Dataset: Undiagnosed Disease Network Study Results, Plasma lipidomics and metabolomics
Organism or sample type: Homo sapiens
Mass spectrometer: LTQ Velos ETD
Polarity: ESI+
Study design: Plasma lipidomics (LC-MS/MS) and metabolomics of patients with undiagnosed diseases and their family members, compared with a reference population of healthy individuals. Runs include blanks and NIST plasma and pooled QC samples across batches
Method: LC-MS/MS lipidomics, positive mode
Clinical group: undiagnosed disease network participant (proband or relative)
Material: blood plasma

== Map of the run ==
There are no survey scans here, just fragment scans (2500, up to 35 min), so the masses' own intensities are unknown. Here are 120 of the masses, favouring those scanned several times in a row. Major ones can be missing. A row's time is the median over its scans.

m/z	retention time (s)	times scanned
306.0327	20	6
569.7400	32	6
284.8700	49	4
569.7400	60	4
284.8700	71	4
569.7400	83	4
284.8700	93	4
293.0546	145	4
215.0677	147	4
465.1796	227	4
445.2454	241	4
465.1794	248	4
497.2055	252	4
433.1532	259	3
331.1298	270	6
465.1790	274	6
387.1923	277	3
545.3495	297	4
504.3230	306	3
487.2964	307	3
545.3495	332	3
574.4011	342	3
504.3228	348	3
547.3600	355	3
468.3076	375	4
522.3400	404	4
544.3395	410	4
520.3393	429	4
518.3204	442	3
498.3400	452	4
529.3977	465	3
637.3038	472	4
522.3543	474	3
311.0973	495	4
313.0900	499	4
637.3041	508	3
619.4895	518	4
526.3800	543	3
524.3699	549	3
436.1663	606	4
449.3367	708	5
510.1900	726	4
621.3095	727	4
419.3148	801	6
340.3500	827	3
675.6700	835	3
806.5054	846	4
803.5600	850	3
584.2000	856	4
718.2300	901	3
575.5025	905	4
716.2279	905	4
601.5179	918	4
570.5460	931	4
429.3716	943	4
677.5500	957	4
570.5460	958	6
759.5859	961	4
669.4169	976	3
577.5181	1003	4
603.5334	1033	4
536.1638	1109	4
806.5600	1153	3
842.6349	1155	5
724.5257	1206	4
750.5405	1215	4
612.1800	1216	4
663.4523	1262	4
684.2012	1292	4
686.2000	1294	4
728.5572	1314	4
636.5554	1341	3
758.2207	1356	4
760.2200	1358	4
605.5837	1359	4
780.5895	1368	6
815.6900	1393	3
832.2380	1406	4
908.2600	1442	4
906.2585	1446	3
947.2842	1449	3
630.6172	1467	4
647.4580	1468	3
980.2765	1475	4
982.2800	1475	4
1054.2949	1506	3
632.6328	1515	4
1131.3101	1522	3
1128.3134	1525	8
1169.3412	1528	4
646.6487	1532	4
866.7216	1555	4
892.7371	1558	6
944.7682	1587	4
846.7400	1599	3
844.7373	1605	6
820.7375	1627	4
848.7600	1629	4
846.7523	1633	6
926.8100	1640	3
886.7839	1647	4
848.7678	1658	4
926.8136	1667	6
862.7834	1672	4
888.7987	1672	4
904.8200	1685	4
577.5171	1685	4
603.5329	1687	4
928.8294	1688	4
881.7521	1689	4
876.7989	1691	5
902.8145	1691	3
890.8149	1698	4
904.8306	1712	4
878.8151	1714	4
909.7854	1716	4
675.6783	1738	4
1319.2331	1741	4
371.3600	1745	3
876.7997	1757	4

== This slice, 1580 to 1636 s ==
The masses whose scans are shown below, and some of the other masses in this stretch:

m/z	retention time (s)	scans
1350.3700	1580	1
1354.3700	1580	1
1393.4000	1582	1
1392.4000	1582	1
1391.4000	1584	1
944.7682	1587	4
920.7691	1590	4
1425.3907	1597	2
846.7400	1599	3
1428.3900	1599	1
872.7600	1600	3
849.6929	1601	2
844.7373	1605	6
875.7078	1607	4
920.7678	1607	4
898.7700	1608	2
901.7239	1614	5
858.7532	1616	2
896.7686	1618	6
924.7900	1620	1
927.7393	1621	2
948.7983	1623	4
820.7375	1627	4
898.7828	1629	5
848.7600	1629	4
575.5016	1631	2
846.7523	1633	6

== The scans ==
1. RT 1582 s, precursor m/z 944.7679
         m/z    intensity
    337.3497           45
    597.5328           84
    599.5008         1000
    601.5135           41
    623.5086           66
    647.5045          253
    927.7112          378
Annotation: Lipid: TG 58:10 (C61H98O6, [M+NH4]+). Sum composition; the individual chains are not resolved.
Peak formulas, by exact mass: 647.5045 C43H67O4+; 599.5008 C39H67O4+

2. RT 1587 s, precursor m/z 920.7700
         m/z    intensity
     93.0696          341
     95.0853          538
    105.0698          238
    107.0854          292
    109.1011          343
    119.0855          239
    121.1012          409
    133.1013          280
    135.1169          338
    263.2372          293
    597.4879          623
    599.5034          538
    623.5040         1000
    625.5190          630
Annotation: Level 3: TG 56:8 | C59H98O6 | [M+NH4]+.
Peak formulas, by exact mass: 625.5190 C41H69O4+; 623.5040 C41H67O4+; 599.5034 C39H67O4+; 597.4879 C39H65O4+; 263.2372 C18H31O+; 135.1169 C10H15+; 133.1013 C10H13+; 121.1012 C9H13+; 119.0855 C9H11+; 109.1011 C8H13+; 107.0854 C8H11+; 105.0698 C8H9+; 95.0853 C7H11+; 93.0696 C7H9+

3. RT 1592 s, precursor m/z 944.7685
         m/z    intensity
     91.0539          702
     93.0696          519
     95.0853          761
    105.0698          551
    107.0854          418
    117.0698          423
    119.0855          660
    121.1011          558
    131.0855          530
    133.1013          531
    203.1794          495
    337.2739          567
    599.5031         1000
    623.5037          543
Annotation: [M+NH4]+ of TG 58:10, C61H98O6 (rule-based lipid annotation). Sum composition; the individual chains are not resolved.
Peak formulas, by exact mass: 623.5037 C41H67O4+; 599.5031 C39H67O4+; 337.2739 C21H37O3+; 203.1794 C15H23+; 133.1013 C10H13+; 131.0855 C10H11+; 121.1011 C9H13+; 119.0855 C9H11+; 117.0698 C9H9+; 107.0854 C8H11+; 105.0698 C8H9+; 95.0853 C7H11+; 93.0696 C7H9+; 91.0539 C7H7+

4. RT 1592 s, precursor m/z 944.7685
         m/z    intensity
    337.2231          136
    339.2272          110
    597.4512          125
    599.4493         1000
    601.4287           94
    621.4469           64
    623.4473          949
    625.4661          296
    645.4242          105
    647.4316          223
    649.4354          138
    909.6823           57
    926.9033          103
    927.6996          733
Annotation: Tentative composition C61H102NO6+. Some main peaks are unassigned, so the spectrum may be mixed.

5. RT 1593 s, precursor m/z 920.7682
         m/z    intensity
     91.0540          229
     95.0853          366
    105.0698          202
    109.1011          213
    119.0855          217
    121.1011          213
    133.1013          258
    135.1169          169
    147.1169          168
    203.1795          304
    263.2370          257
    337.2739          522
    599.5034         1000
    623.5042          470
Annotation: triacylglycerol; TG 56:8; C59H98O6; [M+NH4]+. Only the total of carbons and double bonds is known.
Peak formulas, by exact mass: 623.5042 C41H67O4+; 599.5034 C39H67O4+; 337.2739 C21H37O3+; 263.2370 C18H31O+; 203.1795 C15H23+; 147.1169 C11H15+; 135.1169 C10H15+; 133.1013 C10H13+; 121.1011 C9H13+; 119.0855 C9H11+; 109.1011 C8H13+; 105.0698 C8H9+; 95.0853 C7H11+; 91.0540 C7H7+

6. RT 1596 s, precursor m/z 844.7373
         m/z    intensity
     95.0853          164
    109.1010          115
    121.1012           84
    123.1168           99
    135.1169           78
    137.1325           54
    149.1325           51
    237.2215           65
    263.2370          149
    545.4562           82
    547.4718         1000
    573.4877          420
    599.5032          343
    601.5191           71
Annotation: Lipid: TG 50:4 (C53H94O6, [M+NH4]+).
Peak formulas, by exact mass: 601.5191 C39H69O4+; 599.5032 C39H67O4+; 573.4877 C37H65O4+; 547.4718 C35H63O4+; 545.4562 C35H61O4+; 263.2370 C18H31O+; 237.2215 C16H29O+; 149.1325 C11H17+; 137.1325 C10H17+; 135.1169 C10H15+; 123.1168 C9H15+; 121.1012 C9H13+; 109.1010 C8H13+; 95.0853 C7H11+

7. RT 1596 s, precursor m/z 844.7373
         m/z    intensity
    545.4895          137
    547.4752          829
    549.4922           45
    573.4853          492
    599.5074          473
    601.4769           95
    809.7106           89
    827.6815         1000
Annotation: Lipid: TG 50:4 (C53H94O6, [M+NH4]+).
Peak formulas, by exact mass: 573.4853 C37H65O4+

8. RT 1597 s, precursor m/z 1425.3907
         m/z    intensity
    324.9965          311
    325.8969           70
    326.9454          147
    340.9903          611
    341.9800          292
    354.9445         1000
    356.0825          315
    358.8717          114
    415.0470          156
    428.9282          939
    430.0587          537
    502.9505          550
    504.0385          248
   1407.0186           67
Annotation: Reads as siloxane background ion. A better scan would help confirm this.

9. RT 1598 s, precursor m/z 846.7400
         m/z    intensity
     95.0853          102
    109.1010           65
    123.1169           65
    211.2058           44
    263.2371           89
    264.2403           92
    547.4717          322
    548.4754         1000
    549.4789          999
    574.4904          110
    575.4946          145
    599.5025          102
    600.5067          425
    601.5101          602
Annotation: Tentative composition C53H98NO6+. The selected precursor is its M+2 isotope peak.

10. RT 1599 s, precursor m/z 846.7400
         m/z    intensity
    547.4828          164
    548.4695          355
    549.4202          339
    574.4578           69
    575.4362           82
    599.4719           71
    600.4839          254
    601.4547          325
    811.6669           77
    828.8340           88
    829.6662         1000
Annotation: Tentative composition C53H98NO6+. The selected precursor is its M+2 isotope peak.

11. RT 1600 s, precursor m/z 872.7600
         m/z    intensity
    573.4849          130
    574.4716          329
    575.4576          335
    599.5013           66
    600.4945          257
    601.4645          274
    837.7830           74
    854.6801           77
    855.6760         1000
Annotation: Tentative composition C55H100NO6+. The selected precursor is its M+2 isotope peak.

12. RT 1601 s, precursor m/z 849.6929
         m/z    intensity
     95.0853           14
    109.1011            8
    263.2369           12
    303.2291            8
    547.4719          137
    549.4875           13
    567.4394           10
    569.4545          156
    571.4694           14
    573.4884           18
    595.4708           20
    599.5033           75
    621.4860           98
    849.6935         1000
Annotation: Comes out with scan 6, and the two masses fit one molecule, C53H94O6, as [M+NH4]+ there and [M+Na]+ here. So this ion is probably C53H94NaO6+.
Peak formulas, by exact mass: 849.6935 precursor; 621.4860 C39H66NaO4+; 599.5033 C39H67O4+; 573.4884 C37H65O4+; 571.4694 C35H64NaO4+; 549.4875 C35H65O4+; 547.4719 C35H63O4+; 303.2291 C18H32NaO2+; 263.2369 C18H31O+; 109.1011 C8H13+; 95.0853 C7H11+

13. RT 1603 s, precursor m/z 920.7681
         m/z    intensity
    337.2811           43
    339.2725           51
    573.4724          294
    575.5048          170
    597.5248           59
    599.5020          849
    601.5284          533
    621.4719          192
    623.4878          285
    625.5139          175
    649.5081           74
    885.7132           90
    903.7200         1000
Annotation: Composition C59H102NO6+; not identified further.

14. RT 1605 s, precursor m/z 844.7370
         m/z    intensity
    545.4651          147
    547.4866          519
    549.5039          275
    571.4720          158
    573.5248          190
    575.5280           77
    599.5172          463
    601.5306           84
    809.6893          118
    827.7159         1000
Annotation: Composition C53H98NO6+; not identified further.

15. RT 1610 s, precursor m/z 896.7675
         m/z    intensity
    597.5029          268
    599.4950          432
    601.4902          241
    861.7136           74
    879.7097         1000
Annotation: Tentative composition C57H102NO6+. A better scan would help confirm this. Some main peaks are unassigned, so the spectrum may be mixed.

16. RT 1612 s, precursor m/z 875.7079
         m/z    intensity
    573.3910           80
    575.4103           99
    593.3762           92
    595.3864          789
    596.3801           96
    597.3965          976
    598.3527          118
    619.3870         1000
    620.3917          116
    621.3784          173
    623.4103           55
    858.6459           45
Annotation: Composition C55H96NaO6+; not identified further. A better scan would help confirm this. Some main peaks are unassigned, so the spectrum may be mixed.

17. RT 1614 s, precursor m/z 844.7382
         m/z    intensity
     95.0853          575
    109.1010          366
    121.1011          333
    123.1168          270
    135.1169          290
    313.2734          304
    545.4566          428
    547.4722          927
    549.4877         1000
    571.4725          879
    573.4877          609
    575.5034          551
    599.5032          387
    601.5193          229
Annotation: [M+NH4]+ of TG 50:4, C53H94O6 (rule-based lipid annotation).
Peak formulas, by exact mass: 601.5193 C39H69O4+; 599.5032 C39H67O4+; 575.5034 C37H67O4+; 573.4877 C37H65O4+; 571.4725 C37H63O4+; 549.4877 C35H65O4+; 547.4722 C35H63O4+; 545.4566 C35H61O4+; 313.2734 C19H37O3+; 135.1169 C10H15+; 123.1168 C9H15+; 121.1011 C9H13+; 109.1010 C8H13+; 95.0853 C7H11+

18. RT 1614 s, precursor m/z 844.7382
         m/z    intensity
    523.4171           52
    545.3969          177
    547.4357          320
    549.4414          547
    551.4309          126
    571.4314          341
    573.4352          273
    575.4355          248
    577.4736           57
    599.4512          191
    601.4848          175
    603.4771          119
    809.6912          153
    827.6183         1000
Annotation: Tentative composition C53H98NO6+.

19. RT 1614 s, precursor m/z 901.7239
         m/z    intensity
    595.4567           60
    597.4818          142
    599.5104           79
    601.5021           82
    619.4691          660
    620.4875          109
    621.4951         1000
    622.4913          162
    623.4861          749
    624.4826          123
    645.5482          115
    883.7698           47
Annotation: Tentative composition C57H98NaO6+. This ion alone may not settle the call.

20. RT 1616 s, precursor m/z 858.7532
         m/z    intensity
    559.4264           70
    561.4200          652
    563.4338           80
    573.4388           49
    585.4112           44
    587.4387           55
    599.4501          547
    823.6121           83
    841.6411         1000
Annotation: Composition C54H100NO6+; not identified further. A better scan would help confirm this. Some main peaks are unassigned, so the spectrum may be mixed.

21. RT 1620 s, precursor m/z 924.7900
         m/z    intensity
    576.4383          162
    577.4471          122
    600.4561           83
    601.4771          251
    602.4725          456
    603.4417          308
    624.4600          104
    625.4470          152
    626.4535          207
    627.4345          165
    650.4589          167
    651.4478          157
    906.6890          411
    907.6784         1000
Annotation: Tentative composition C59H104NO6+. The selected precursor is its M+2 isotope peak.

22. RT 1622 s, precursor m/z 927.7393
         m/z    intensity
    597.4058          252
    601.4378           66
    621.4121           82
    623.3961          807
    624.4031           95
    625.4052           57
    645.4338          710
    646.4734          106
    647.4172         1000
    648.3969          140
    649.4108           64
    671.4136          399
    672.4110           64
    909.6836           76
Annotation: Composition C59H100NaO6+; not identified further. A better scan would help confirm this. Some main peaks are unassigned, so the spectrum may be mixed.

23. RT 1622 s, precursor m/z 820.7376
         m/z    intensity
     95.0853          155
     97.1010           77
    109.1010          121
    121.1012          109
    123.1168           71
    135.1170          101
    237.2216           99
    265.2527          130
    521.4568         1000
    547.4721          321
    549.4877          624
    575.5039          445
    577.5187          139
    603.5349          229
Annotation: Level 3: TG 48:2 | C51H94O6 | [M+NH4]+.
Peak formulas, by exact mass: 603.5349 C39H71O4+; 577.5187 C37H69O4+; 575.5039 C37H67O4+; 549.4877 C35H65O4+; 547.4721 C35H63O4+; 521.4568 C33H61O4+; 265.2527 C18H33O+; 237.2216 C16H29O+; 135.1170 C10H15+; 123.1168 C9H15+; 121.1012 C9H13+; 109.1010 C8H13+; 97.1010 C7H13+; 95.0853 C7H11+

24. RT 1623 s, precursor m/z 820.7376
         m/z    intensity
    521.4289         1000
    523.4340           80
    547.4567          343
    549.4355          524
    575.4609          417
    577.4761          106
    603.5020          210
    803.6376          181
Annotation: Tentative composition C51H98NO6+. Some main peaks are unassigned, so the spectrum may be mixed.

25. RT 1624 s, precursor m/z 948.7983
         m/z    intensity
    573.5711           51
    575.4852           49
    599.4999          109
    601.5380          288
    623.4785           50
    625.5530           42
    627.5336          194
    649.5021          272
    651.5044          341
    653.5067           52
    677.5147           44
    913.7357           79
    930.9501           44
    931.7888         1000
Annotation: Tentative composition C61H106NO6+.

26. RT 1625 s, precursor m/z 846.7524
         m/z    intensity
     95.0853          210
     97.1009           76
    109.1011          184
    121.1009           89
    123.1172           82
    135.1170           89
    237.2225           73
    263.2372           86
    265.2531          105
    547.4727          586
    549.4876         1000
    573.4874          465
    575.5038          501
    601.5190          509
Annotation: triacylglycerol; TG 50:3; C53H96O6; [M+NH4]+.
Peak formulas, by exact mass: 601.5190 C39H69O4+; 575.5038 C37H67O4+; 573.4874 C37H65O4+; 549.4876 C35H65O4+; 547.4727 C35H63O4+; 265.2531 C18H33O+; 263.2372 C18H31O+; 135.1170 C10H15+; 123.1172 C9H15+; 121.1009 C9H13+; 109.1011 C8H13+; 97.1009 C7H13+; 95.0853 C7H11+

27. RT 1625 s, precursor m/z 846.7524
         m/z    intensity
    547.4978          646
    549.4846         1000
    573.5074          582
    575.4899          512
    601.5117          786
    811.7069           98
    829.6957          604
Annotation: Composition C53H100NO6+; not identified further. A better scan would help confirm this.

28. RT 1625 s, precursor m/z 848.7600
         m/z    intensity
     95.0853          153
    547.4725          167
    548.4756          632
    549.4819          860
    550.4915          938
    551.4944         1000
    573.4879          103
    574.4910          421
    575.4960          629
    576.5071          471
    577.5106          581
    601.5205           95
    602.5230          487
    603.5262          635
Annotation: Composition C53H100NO6+; not identified further. The selected precursor is its M+2 isotope peak.

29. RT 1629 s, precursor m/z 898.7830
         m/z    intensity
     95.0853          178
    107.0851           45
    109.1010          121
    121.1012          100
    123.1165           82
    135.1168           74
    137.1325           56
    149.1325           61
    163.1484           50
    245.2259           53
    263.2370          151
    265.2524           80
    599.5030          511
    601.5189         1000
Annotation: triacylglycerol; TG 54:5; C57H100O6; [M+NH4]+. Only the total of carbons and double bonds is known.
Peak formulas, by exact mass: 601.5189 C39H69O4+; 599.5030 C39H67O4+; 265.2524 C18H33O+; 263.2370 C18H31O+; 245.2259 C18H29+; 163.1484 C12H19+; 149.1325 C11H17+; 137.1325 C10H17+; 135.1168 C10H15+; 123.1165 C9H15+; 121.1012 C9H13+; 109.1010 C8H13+; 107.0851 C8H11+; 95.0853 C7H11+

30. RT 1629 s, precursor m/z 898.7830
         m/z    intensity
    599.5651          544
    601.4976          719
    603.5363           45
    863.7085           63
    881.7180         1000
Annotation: Composition C57H104NO6+; not identified further. A better scan would help confirm this. Some main peaks are unassigned, so the spectrum may be mixed.

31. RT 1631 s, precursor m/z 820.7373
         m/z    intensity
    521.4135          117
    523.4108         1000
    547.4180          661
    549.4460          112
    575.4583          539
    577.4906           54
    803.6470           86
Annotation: Composition C51H98NO6+; not identified further. A better scan would help confirm this. Some main peaks are unassigned, so the spectrum may be mixed.

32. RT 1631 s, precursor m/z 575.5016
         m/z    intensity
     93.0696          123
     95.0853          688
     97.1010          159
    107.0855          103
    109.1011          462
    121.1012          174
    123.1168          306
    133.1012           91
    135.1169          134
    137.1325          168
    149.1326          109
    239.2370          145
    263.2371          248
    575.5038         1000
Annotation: Composition C37H67O4+; not identified further. Likely class: Glycerolipids.
Peak formulas, by exact mass: 575.5038 precursor; 263.2371 C18H31O+; 239.2370 C16H31O+; 149.1326 C11H17+; 137.1325 C10H17+; 135.1169 C10H15+; 133.1012 C10H13+; 123.1168 C9H15+; 121.1012 C9H13+; 109.1011 C8H13+; 107.0855 C8H11+; 97.1010 C7H13+; 95.0853 C7H11+; 93.0696 C7H9+

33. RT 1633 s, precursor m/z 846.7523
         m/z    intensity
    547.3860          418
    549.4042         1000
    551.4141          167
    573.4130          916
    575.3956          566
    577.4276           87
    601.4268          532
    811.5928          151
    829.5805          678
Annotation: Composition C53H100NO6+; not identified further. A better scan would help confirm this. Some main peaks are unassigned, so the spectrum may be mixed.

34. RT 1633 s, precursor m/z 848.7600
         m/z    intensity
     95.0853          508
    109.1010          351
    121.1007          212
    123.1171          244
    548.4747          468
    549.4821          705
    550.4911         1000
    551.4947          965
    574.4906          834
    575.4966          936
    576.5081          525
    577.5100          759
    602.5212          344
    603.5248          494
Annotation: Composition C53H100NO6+; not identified further. The selected precursor is its M+2 isotope peak.

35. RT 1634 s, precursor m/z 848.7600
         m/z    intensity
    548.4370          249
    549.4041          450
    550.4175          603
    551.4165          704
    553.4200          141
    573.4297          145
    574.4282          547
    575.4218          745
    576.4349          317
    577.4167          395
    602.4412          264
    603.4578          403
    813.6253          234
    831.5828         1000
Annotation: Tentative composition C53H100NO6+. The selected precursor is its M+2 isotope peak.

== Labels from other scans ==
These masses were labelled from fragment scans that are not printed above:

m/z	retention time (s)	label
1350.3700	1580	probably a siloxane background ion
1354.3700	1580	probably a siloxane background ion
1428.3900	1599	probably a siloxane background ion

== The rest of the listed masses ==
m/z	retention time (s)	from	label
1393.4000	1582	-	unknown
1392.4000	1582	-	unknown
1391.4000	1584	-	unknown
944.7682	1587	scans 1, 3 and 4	TG 58:10, C61H98O6 [M+NH4]+
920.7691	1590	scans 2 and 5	TG 56:8, C59H98O6 [M+NH4]+
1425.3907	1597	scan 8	probably a siloxane background ion
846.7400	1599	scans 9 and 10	perhaps an isotope peak of C53H98NO6+
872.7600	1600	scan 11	perhaps an isotope peak of C55H100NO6+
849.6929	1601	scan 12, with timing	probably [M+Na]+ of the molecule that gives 844.7373 (TG 50:4)
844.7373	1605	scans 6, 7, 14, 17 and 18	TG 50:4, C53H94O6 [M+NH4]+
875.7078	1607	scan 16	probably C55H96NaO6+ (the spectrum may be mixed)
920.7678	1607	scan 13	probably C59H102NO6+
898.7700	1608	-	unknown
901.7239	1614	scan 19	tentatively C57H98NaO6+
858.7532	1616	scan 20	probably C54H100NO6+ (the spectrum may be mixed)
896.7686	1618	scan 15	tentatively C57H102NO6+ (the spectrum may be mixed)
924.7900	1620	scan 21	perhaps an isotope peak of C59H104NO6+
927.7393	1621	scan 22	probably C59H100NaO6+ (the spectrum may be mixed)
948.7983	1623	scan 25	tentatively C61H106NO6+
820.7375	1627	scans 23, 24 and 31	TG 48:2, C51H94O6 [M+NH4]+
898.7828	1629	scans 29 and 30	TG 54:5, C57H100O6 [M+NH4]+
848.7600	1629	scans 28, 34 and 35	perhaps an isotope peak of C53H100NO6+
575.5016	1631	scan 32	C37H67O4+
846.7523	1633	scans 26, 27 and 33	TG 50:3, C53H96O6 [M+NH4]+

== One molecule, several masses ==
- At 1605 s, 2 masses probably come from one molecule, TG 50:4 (C53H94O6): 844.7373 [M+NH4]+ and 849.6929 [M+Na]+.